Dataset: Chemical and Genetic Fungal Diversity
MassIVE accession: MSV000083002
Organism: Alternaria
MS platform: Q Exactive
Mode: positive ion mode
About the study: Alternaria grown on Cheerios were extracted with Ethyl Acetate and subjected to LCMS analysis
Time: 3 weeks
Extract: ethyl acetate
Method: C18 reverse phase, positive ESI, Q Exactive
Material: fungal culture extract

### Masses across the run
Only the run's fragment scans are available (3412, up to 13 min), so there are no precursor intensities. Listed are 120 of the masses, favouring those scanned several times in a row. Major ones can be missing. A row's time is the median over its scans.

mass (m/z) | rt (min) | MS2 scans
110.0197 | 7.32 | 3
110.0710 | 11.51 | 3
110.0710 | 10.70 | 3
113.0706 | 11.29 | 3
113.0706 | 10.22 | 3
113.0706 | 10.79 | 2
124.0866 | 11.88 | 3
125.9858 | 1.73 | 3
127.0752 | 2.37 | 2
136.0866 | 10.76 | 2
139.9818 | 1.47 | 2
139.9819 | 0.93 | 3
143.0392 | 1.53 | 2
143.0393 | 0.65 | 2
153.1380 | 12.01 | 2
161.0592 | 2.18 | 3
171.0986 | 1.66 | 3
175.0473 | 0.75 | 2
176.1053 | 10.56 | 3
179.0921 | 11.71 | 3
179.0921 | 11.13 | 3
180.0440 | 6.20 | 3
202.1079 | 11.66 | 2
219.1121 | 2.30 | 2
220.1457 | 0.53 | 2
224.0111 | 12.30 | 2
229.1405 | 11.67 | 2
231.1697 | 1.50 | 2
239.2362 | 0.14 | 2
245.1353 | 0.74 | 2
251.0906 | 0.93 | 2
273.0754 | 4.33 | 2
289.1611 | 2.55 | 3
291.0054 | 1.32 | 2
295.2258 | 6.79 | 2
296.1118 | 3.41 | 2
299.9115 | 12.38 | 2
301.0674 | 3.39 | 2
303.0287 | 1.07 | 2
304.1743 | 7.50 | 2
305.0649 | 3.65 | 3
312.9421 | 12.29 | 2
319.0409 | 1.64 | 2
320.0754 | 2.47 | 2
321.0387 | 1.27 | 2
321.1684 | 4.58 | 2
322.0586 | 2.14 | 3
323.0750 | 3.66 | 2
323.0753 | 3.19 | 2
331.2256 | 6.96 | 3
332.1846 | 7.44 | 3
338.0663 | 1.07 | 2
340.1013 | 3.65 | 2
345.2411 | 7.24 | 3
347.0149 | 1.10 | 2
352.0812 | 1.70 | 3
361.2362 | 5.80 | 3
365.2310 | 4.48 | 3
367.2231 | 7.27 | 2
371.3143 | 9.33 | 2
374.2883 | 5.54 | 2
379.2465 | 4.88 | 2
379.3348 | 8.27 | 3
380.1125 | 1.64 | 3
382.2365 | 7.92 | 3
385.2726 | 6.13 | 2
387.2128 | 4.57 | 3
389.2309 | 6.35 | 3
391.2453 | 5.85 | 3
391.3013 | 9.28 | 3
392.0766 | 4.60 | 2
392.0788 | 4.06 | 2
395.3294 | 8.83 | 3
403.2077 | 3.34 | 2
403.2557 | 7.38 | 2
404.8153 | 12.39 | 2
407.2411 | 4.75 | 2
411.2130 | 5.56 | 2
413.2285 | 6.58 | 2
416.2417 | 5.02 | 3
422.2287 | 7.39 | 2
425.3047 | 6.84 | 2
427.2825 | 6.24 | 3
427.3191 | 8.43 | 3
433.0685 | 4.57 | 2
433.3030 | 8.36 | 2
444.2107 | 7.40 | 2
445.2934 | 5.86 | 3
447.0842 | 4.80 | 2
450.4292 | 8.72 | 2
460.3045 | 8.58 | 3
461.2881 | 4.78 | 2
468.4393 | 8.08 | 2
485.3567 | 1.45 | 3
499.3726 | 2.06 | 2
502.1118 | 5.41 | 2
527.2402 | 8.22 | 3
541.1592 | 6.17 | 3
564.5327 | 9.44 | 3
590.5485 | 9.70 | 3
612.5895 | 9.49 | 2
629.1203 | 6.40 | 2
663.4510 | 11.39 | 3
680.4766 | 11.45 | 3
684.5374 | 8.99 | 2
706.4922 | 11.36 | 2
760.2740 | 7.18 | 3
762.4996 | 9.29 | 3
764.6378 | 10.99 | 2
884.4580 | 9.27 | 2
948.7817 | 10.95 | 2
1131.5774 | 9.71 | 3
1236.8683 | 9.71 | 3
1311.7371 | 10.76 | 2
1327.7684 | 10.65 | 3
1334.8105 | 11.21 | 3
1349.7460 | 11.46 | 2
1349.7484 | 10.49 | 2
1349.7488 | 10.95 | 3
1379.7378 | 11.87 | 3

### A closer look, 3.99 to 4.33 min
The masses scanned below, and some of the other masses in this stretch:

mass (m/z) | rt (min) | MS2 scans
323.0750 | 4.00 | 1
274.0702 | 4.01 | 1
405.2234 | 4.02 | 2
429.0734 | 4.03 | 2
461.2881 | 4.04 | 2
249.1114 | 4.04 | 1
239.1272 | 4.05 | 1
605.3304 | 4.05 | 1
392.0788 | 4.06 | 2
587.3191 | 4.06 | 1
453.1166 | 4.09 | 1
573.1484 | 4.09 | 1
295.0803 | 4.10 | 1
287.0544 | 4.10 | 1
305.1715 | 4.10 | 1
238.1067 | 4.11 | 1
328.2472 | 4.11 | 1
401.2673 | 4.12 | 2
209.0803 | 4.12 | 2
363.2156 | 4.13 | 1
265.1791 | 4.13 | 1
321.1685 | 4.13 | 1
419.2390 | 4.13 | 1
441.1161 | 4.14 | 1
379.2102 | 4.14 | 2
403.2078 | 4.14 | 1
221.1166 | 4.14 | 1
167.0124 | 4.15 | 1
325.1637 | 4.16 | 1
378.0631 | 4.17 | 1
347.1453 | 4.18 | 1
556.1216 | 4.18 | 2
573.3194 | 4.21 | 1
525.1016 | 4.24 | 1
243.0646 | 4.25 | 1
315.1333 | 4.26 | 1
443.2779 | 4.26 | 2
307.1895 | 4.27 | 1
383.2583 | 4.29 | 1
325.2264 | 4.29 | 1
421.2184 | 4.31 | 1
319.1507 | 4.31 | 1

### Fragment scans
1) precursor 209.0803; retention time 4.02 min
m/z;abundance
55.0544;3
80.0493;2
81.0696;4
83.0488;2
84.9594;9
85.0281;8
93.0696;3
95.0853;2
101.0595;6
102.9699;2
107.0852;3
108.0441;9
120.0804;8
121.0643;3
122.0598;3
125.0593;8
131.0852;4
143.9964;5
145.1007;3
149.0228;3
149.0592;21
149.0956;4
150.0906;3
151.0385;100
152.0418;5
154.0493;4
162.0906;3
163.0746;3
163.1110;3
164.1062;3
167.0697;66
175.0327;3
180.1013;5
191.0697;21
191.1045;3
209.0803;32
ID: The ion is C11H13O4+.
Peak formulas, by exact mass: 209.0803 C11H13O4+ (precursor); 191.0697 C11H11O3+; 167.0697 C9H11O3+; 151.0385 C8H7O3+; 149.0592 C9H9O2+; 125.0593 C7H9O2+; 101.0595 C5H9O2+; 85.0281 C4H5O2+

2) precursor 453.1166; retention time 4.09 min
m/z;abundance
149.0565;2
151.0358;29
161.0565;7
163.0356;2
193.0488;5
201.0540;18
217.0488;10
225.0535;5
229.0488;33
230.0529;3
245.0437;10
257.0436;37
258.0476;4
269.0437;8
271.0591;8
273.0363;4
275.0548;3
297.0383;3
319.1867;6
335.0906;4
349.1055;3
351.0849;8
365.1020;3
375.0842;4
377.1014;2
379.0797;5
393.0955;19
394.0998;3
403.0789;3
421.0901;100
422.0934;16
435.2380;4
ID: Ion C24H21O9+, likely [M+H]+ of C24H20O9; structure open.
Peak formulas, by exact mass: 421.0901 C23H17O8+; 393.0955 C22H17O7+; 379.0797 C21H15O7+; 375.0842 C22H15O6+; 351.0849 C20H15O6+; 271.0591 C15H11O5+; 269.0437 C15H9O5+; 257.0436 C14H9O5+; 245.0437 C13H9O5+; 229.0488 C13H9O4+; 225.0535 C14H9O3+; 217.0488 C12H9O4+; 201.0540 C12H9O3+; 193.0488 C10H9O4+

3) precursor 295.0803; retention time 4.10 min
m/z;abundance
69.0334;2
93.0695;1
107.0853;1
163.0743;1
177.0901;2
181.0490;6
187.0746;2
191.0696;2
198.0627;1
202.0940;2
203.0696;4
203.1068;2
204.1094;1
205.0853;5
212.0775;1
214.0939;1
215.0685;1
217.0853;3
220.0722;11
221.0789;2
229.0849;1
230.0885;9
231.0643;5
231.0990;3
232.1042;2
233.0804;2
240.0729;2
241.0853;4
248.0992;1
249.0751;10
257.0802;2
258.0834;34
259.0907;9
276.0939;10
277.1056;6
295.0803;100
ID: The ion is C14H15O7+. A better scan would help confirm this.

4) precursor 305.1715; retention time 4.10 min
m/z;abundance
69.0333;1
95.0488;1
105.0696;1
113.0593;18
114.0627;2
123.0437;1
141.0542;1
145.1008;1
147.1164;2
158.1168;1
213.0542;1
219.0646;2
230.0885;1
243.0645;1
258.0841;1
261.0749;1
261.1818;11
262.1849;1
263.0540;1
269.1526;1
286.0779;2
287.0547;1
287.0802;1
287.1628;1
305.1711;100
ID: Best ion formula, uncertain: C16H26NaO4+.
Peak formulas, by exact mass: 305.1711 C16H26NaO4+ (precursor); 261.1818 C15H26NaO2+; 147.1164 C11H15+; 145.1008 C11H13+; 113.0593 C6H9O2+; 69.0333 C4H5O+

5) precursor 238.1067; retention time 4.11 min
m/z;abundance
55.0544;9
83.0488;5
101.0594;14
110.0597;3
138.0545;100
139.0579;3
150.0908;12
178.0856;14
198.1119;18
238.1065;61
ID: Ion C12H16NO4+, likely [M]+ of C12H16NO4; structure open.
Ranked candidates for C12H16NO4 [M]+: COC(=O)c1ccc[n+](CCCCC(=O)O)c1 (in silico) 12%; other 88%
Peak formulas, by exact mass: 238.1065 C12H16NO4+ (precursor); 178.0856 C10H12NO2+; 150.0908 C9H12NO+; 138.0545 C7H8NO2+; 101.0594 C5H9O2+; 83.0488 C5H7O+; 55.0544 C4H7+

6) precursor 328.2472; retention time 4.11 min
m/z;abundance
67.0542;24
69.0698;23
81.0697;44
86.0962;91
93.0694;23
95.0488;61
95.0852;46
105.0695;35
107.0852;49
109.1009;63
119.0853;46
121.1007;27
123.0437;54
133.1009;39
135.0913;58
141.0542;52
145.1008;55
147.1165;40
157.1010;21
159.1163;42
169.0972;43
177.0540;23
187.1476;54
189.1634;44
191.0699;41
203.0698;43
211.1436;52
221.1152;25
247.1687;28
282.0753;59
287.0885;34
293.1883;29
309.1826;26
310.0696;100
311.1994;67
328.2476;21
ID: The ion is C18H34NO4+. A better scan would help confirm this.
Peak formulas, by exact mass: 328.2476 C18H34NO4+ (precursor); 247.1687 C16H23O2+; 159.1163 C12H15+; 157.1010 C12H13+; 147.1165 C11H15+; 145.1008 C11H13+; 141.0542 C7H9O3+; 133.1009 C10H13+; 123.0437 C7H7O2+; 121.1007 C9H13+; 119.0853 C9H11+; 109.1009 C8H13+; 107.0852 C8H11+; 105.0695 C8H9+; 95.0852 C7H11+; 95.0488 C6H7O+; 93.0694 C7H9+; 81.0697 C6H9+; 69.0698 C5H9+; 67.0542 C5H7+

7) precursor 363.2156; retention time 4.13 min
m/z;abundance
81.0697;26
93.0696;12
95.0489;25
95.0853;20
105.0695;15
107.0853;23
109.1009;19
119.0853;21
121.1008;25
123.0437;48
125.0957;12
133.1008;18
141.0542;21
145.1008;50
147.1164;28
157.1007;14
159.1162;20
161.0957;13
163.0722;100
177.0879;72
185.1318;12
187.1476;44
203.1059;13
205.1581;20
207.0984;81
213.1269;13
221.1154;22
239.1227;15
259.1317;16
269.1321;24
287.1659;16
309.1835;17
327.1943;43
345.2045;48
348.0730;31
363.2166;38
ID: Ion C21H31O5+, likely [M+H]+ of C21H30O5; structure open.
Peak formulas, by exact mass: 363.2166 C21H31O5+ (precursor); 345.2045 C21H29O4+; 327.1943 C21H27O3+; 309.1835 C21H25O2+; 259.1317 C16H19O3+; 213.1269 C15H17O+; 205.1581 C14H21O+; 203.1059 C13H15O2+; 187.1476 C14H19+; 185.1318 C14H17+; 161.0957 C11H13O+; 159.1162 C12H15+; 157.1007 C12H13+; 147.1164 C11H15+; 145.1008 C11H13+; 141.0542 C7H9O3+; 133.1008 C10H13+; 125.0957 C8H13O+; 123.0437 C7H7O2+; 121.1008 C9H13+; 119.0853 C9H11+; 109.1009 C8H13+; 107.0853 C8H11+; 105.0695 C8H9+; 95.0853 C7H11+; 95.0489 C6H7O+; 93.0696 C7H9+; 81.0697 C6H9+

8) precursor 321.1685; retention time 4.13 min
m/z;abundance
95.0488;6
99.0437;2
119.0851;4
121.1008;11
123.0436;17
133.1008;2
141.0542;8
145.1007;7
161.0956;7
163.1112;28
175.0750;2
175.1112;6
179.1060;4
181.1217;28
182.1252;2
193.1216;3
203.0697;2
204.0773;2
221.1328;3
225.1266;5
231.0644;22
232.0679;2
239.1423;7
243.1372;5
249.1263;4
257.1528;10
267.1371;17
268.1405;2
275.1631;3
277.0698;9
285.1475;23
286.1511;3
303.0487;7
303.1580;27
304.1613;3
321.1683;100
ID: Ion C18H25O5+, likely [M+H]+ of C18H24O5; structure open.
Ranked candidates for C18H24O5 [M+H]+: CC12CCC3C(CCC4(O)C(O)C(=O)C=CC34O)C1CCC2=O 4%; Tricycloalternarene L, CC(CCC(=O)O)C1=CCC2(C)OC3=C(CC12)C(=O)CCC3O 3%; Tricycloalternarene a, CC(CCC(=O)O)C1=CCC2(C)OC3=C(CC12)C(=O)C(O)CC3 3%; other 90%
Peak formulas, by exact mass: 321.1683 C18H25O5+ (precursor); 303.1580 C18H23O4+; 285.1475 C18H21O3+; 275.1631 C17H23O3+; 267.1371 C18H19O2+; 257.1528 C17H21O2+; 249.1263 C18H17O+; 243.1372 C16H19O2+; 239.1423 C17H19O+; 225.1266 C16H17O+; 203.0697 C12H11O3+; 193.1216 C12H17O2+; 181.1217 C11H17O2+; 179.1060 C11H15O2+; 175.1112 C12H15O+; 175.0750 C11H11O2+; 163.1112 C11H15O+; 161.0956 C11H13O+; 145.1007 C11H13+; 141.0542 C7H9O3+; 133.1008 C10H13+; 123.0436 C7H7O2+; 121.1008 C9H13+; 119.0851 C9H11+; 99.0437 C5H7O2+; 95.0488 C6H7O+

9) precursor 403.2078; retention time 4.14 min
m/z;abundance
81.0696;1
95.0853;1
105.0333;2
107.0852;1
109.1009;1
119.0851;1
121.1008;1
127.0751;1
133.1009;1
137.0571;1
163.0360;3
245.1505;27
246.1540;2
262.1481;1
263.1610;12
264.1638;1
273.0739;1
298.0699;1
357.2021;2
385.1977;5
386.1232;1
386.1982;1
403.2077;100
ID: Ion C21H32NaO6+, likely [M+Na]+ of C21H32O6; structure open.
Peak formulas, by exact mass: 403.2077 C21H32NaO6+ (precursor); 385.1977 C21H30NaO5+; 357.2021 C20H30NaO4+; 263.1610 C14H24NaO3+; 245.1505 C14H22NaO2+; 163.0360 C7H8NaO3+; 137.0571 C6H10NaO2+; 105.0333 C7H5O+

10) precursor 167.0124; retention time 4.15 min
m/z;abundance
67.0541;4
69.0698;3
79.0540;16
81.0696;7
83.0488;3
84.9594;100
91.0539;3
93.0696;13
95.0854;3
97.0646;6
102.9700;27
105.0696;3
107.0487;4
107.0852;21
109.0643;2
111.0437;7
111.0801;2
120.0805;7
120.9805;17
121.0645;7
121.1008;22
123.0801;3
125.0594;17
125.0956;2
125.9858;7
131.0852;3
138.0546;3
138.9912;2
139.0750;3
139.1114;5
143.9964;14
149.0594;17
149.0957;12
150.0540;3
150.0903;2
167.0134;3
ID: Likely calcium adduct ion: CaC5H7N2O2+. A better scan would help confirm this.

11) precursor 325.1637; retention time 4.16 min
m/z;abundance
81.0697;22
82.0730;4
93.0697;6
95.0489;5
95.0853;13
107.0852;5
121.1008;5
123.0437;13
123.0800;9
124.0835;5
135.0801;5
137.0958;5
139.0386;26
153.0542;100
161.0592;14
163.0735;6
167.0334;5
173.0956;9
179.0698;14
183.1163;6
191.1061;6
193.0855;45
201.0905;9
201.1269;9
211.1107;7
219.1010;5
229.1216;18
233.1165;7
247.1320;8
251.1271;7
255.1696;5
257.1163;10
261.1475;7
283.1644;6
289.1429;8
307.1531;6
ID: Ion C17H25O6+, likely [M+H]+ of C17H24O6; structure open.
Peak formulas, by exact mass: 307.1531 C17H23O5+; 289.1429 C17H21O4+; 261.1475 C16H21O3+; 257.1163 C16H17O3+; 251.1271 C14H19O4+; 247.1320 C15H19O3+; 233.1165 C14H17O3+; 229.1216 C15H17O2+; 219.1010 C13H15O3+; 211.1107 C15H15O+; 201.1269 C14H17O+; 193.0855 C11H13O3+; 191.1061 C12H15O2+; 183.1163 C14H15+; 179.0698 C10H11O3+; 173.0956 C12H13O+; 167.0334 C8H7O4+; 161.0592 C10H9O2+; 153.0542 C8H9O3+; 139.0386 C7H7O3+; 137.0958 C9H13O+; 135.0801 C9H11O+; 123.0800 C8H11O+; 123.0437 C7H7O2+; 121.1008 C9H13+; 107.0852 C8H11+; 95.0853 C7H11+; 95.0489 C6H7O+; 93.0697 C7H9+; 81.0697 C6H9+

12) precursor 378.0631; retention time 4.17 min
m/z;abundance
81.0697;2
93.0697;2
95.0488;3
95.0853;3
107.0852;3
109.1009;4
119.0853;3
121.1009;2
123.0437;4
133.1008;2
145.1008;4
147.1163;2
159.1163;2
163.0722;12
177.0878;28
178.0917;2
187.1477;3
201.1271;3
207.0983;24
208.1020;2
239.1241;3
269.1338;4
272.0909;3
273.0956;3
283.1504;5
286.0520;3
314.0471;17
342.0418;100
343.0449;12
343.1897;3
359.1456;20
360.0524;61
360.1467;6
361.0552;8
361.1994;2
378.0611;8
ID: Best ion formula, uncertain: C17H16NO7S+. Another ion of the same compound would help confirm this.
Peak formulas, by exact mass: 378.0611 C17H16NO7S+ (precursor); 360.0524 C17H14NO6S+; 342.0418 C17H12NO5S+; 314.0471 C16H12NO4S+; 123.0437 C7H7O2+

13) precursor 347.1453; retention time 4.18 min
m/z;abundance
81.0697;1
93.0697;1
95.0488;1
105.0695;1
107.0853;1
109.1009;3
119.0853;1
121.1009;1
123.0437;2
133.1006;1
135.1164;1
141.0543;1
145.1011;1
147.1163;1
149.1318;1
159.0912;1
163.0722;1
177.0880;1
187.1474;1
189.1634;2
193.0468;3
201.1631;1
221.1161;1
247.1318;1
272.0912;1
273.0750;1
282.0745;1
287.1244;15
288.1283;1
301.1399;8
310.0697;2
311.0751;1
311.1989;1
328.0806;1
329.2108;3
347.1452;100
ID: Elutes with scan 11, and together they fit one molecule, C17H24O6, as [M+H]+ there and [M+Na]+ here. That would make the ion C17H24NaO6+.
Peak formulas, by exact mass: 347.1452 C17H24NaO6+ (precursor); 301.1399 C16H22NaO4+; 287.1244 C15H20NaO4+; 247.1318 C15H19O3+; 221.1161 C13H17O3+; 201.1631 C15H21+; 193.0468 C8H10NaO4+; 189.1634 C14H21+; 187.1474 C14H19+; 177.0880 C9H14NaO2+; 163.0722 C8H12NaO2+; 149.1318 C11H17+; 147.1163 C11H15+; 145.1011 C11H13+; 141.0543 C7H9O3+; 135.1164 C10H15+; 133.1006 C10H13+; 123.0437 C7H7O2+; 121.1009 C9H13+; 119.0853 C9H11+; 109.1009 C8H13+; 107.0853 C8H11+; 105.0695 C8H9+; 95.0488 C6H7O+; 93.0697 C7H9+; 81.0697 C6H9+

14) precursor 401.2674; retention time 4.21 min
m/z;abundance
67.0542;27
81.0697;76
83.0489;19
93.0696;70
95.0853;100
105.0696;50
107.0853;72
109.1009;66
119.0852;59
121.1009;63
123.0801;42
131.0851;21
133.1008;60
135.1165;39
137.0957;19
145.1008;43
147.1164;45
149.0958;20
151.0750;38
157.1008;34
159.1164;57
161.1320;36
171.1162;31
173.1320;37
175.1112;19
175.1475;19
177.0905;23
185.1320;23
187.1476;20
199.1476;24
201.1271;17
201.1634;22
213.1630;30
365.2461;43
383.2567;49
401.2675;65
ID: The ion is C25H37O4+.
Peak formulas, by exact mass: 401.2675 C25H37O4+ (precursor); 383.2567 C25H35O3+; 365.2461 C25H33O2+; 213.1630 C16H21+; 201.1634 C15H21+; 201.1271 C14H17O+; 199.1476 C15H19+; 187.1476 C14H19+; 185.1320 C14H17+; 177.0905 C11H13O2+; 175.1475 C13H19+; 175.1112 C12H15O+; 173.1320 C13H17+; 171.1162 C13H15+; 161.1320 C12H17+; 159.1164 C12H15+; 157.1008 C12H13+; 151.0750 C9H11O2+; 149.0958 C10H13O+; 147.1164 C11H15+; 145.1008 C11H13+; 137.0957 C9H13O+; 135.1165 C10H15+; 133.1008 C10H13+; 131.0851 C10H11+; 123.0801 C8H11O+; 121.1009 C9H13+; 119.0852 C9H11+; 109.1009 C8H13+; 107.0853 C8H11+; 105.0696 C8H9+; 95.0853 C7H11+; 93.0696 C7H9+; 83.0489 C5H7O+; 81.0697 C6H9+; 67.0542 C5H7+

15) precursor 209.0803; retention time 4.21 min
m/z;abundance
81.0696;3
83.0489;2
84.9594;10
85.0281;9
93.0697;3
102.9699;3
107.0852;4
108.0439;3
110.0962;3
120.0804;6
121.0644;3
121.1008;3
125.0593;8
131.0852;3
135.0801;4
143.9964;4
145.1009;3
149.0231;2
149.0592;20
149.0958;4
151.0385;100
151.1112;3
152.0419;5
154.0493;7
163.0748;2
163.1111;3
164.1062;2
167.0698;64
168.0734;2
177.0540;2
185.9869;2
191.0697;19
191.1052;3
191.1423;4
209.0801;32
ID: The ion is C11H13O4+.
Peak formulas, by exact mass: 209.0801 C11H13O4+ (precursor); 191.0697 C11H11O3+; 167.0698 C9H11O3+; 151.0385 C8H7O3+; 149.0592 C9H9O2+; 135.0801 C9H11O+; 125.0593 C7H9O2+; 85.0281 C4H5O2+

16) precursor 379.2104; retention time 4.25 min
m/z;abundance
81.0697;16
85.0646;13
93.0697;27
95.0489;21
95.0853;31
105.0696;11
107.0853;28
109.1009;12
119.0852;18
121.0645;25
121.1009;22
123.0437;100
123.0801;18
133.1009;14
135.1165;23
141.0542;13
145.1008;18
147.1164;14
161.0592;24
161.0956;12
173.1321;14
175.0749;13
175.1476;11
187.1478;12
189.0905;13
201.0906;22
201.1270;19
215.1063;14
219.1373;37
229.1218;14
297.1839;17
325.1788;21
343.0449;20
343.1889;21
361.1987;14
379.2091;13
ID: Ion C21H31O6+, likely [M+H]+ of C21H30O6; structure open.
Peak formulas, by exact mass: 379.2091 C21H31O6+ (precursor); 361.1987 C21H29O5+; 343.1889 C21H27O4+; 325.1788 C21H25O3+; 297.1839 C20H25O2+; 229.1218 C15H17O2+; 219.1373 C14H19O2+; 215.1063 C14H15O2+; 201.1270 C14H17O+; 201.0906 C13H13O2+; 189.0905 C12H13O2+; 187.1478 C14H19+; 175.1476 C13H19+; 175.0749 C11H11O2+; 173.1321 C13H17+; 161.0956 C11H13O+; 161.0592 C10H9O2+; 147.1164 C11H15+; 145.1008 C11H13+; 141.0542 C7H9O3+; 135.1165 C10H15+; 133.1009 C10H13+; 123.0801 C8H11O+; 123.0437 C7H7O2+; 121.1009 C9H13+; 121.0645 C8H9O+; 119.0852 C9H11+; 109.1009 C8H13+; 107.0853 C8H11+; 105.0696 C8H9+; 95.0853 C7H11+; 95.0489 C6H7O+; 93.0697 C7H9+; 85.0646 C5H9O+; 81.0697 C6H9+

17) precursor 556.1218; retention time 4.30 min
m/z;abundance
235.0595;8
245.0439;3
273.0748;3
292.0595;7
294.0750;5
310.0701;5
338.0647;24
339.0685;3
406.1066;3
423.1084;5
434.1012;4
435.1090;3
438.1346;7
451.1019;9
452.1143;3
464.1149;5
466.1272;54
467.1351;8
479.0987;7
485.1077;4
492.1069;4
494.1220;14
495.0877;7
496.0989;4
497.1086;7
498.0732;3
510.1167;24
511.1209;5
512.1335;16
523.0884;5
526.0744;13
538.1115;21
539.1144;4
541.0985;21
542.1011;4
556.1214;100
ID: The ion is C30H22NO10+.
Peak formulas, by exact mass: 556.1214 C30H22NO10+ (precursor); 541.0985 C29H19NO10+•; 538.1115 C30H20NO9+; 526.0744 C28H16NO10+; 512.1335 C29H22NO8+; 510.1167 C29H20NO8+; 497.1086 C28H19NO8+•; 494.1220 C29H20NO7+; 492.1069 C29H18NO7+; 479.0987 C28H17NO7+•; 467.1351 C28H21NO6+•; 466.1272 C28H20NO6+; 451.1019 C24H19O9+; 434.1012 C27H16NO5+; 406.1066 C26H16NO4+; 338.0647 C18H12NO6+; 310.0701 C17H12NO5+; 294.0750 C17H12NO4+; 292.0595 C17H10NO4+; 273.0748 C15H13O5+; 245.0439 C13H9O5+; 235.0595 C12H11O5+

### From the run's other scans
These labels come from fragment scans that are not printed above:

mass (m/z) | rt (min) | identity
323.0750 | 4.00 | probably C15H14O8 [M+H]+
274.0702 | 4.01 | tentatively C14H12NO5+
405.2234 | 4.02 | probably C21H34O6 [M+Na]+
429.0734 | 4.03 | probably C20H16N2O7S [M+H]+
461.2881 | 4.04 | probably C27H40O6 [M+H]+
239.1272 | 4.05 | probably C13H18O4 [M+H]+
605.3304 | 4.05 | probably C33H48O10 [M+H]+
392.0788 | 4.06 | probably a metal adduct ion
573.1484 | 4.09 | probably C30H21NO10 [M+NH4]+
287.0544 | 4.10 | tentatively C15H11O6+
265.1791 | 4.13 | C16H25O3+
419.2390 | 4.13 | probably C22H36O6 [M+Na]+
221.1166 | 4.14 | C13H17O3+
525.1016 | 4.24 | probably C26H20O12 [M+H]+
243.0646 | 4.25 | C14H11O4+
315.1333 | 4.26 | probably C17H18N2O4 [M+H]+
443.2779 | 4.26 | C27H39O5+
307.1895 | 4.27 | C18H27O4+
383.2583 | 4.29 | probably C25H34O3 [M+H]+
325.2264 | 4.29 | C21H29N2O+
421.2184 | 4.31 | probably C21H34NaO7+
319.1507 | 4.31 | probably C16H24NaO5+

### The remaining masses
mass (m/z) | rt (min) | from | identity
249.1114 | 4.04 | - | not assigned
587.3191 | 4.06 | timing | probably [M+H-H2O]+ of the molecule that gives 605.3304 (C33H48O10)
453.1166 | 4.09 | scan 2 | probably C24H20O9 [M+H]+
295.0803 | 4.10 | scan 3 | probably C14H15O7+
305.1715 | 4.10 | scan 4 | tentatively C16H26NaO4+
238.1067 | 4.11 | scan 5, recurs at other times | probably C12H16NO4 [M]+ (perhaps background, or a peak's tail)
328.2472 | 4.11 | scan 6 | probably C18H34NO4+
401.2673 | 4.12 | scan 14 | C25H37O4+
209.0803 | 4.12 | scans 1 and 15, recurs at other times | C11H13O4+ (perhaps background, or a peak's tail)
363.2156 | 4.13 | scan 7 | probably C21H30O5 [M+H]+
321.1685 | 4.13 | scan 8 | probably C18H24O5 [M+H]+
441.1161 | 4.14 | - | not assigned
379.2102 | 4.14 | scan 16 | probably C21H30O6 [M+H]+
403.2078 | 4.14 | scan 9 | probably C21H32O6 [M+Na]+
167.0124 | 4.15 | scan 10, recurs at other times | probably a calcium adduct ion (perhaps background, or a peak's tail)
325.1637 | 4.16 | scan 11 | probably C17H24O6 [M+H]+
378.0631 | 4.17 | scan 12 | tentatively C17H16NO7S+
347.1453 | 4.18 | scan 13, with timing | probably [M+Na]+ of the molecule that gives 325.1637 (C17H24O6)
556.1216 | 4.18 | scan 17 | C30H22NO10+
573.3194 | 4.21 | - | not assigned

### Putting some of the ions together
- At 4.05 min, 2 masses probably come from one molecule, C33H48O10: 605.3304 [M+H]+ and 587.3191 [M+H-H2O]+.
- At 4.16 min, 2 masses probably come from one molecule, C17H24O6: 325.1637 [M+H]+ and 347.1453 [M+Na]+.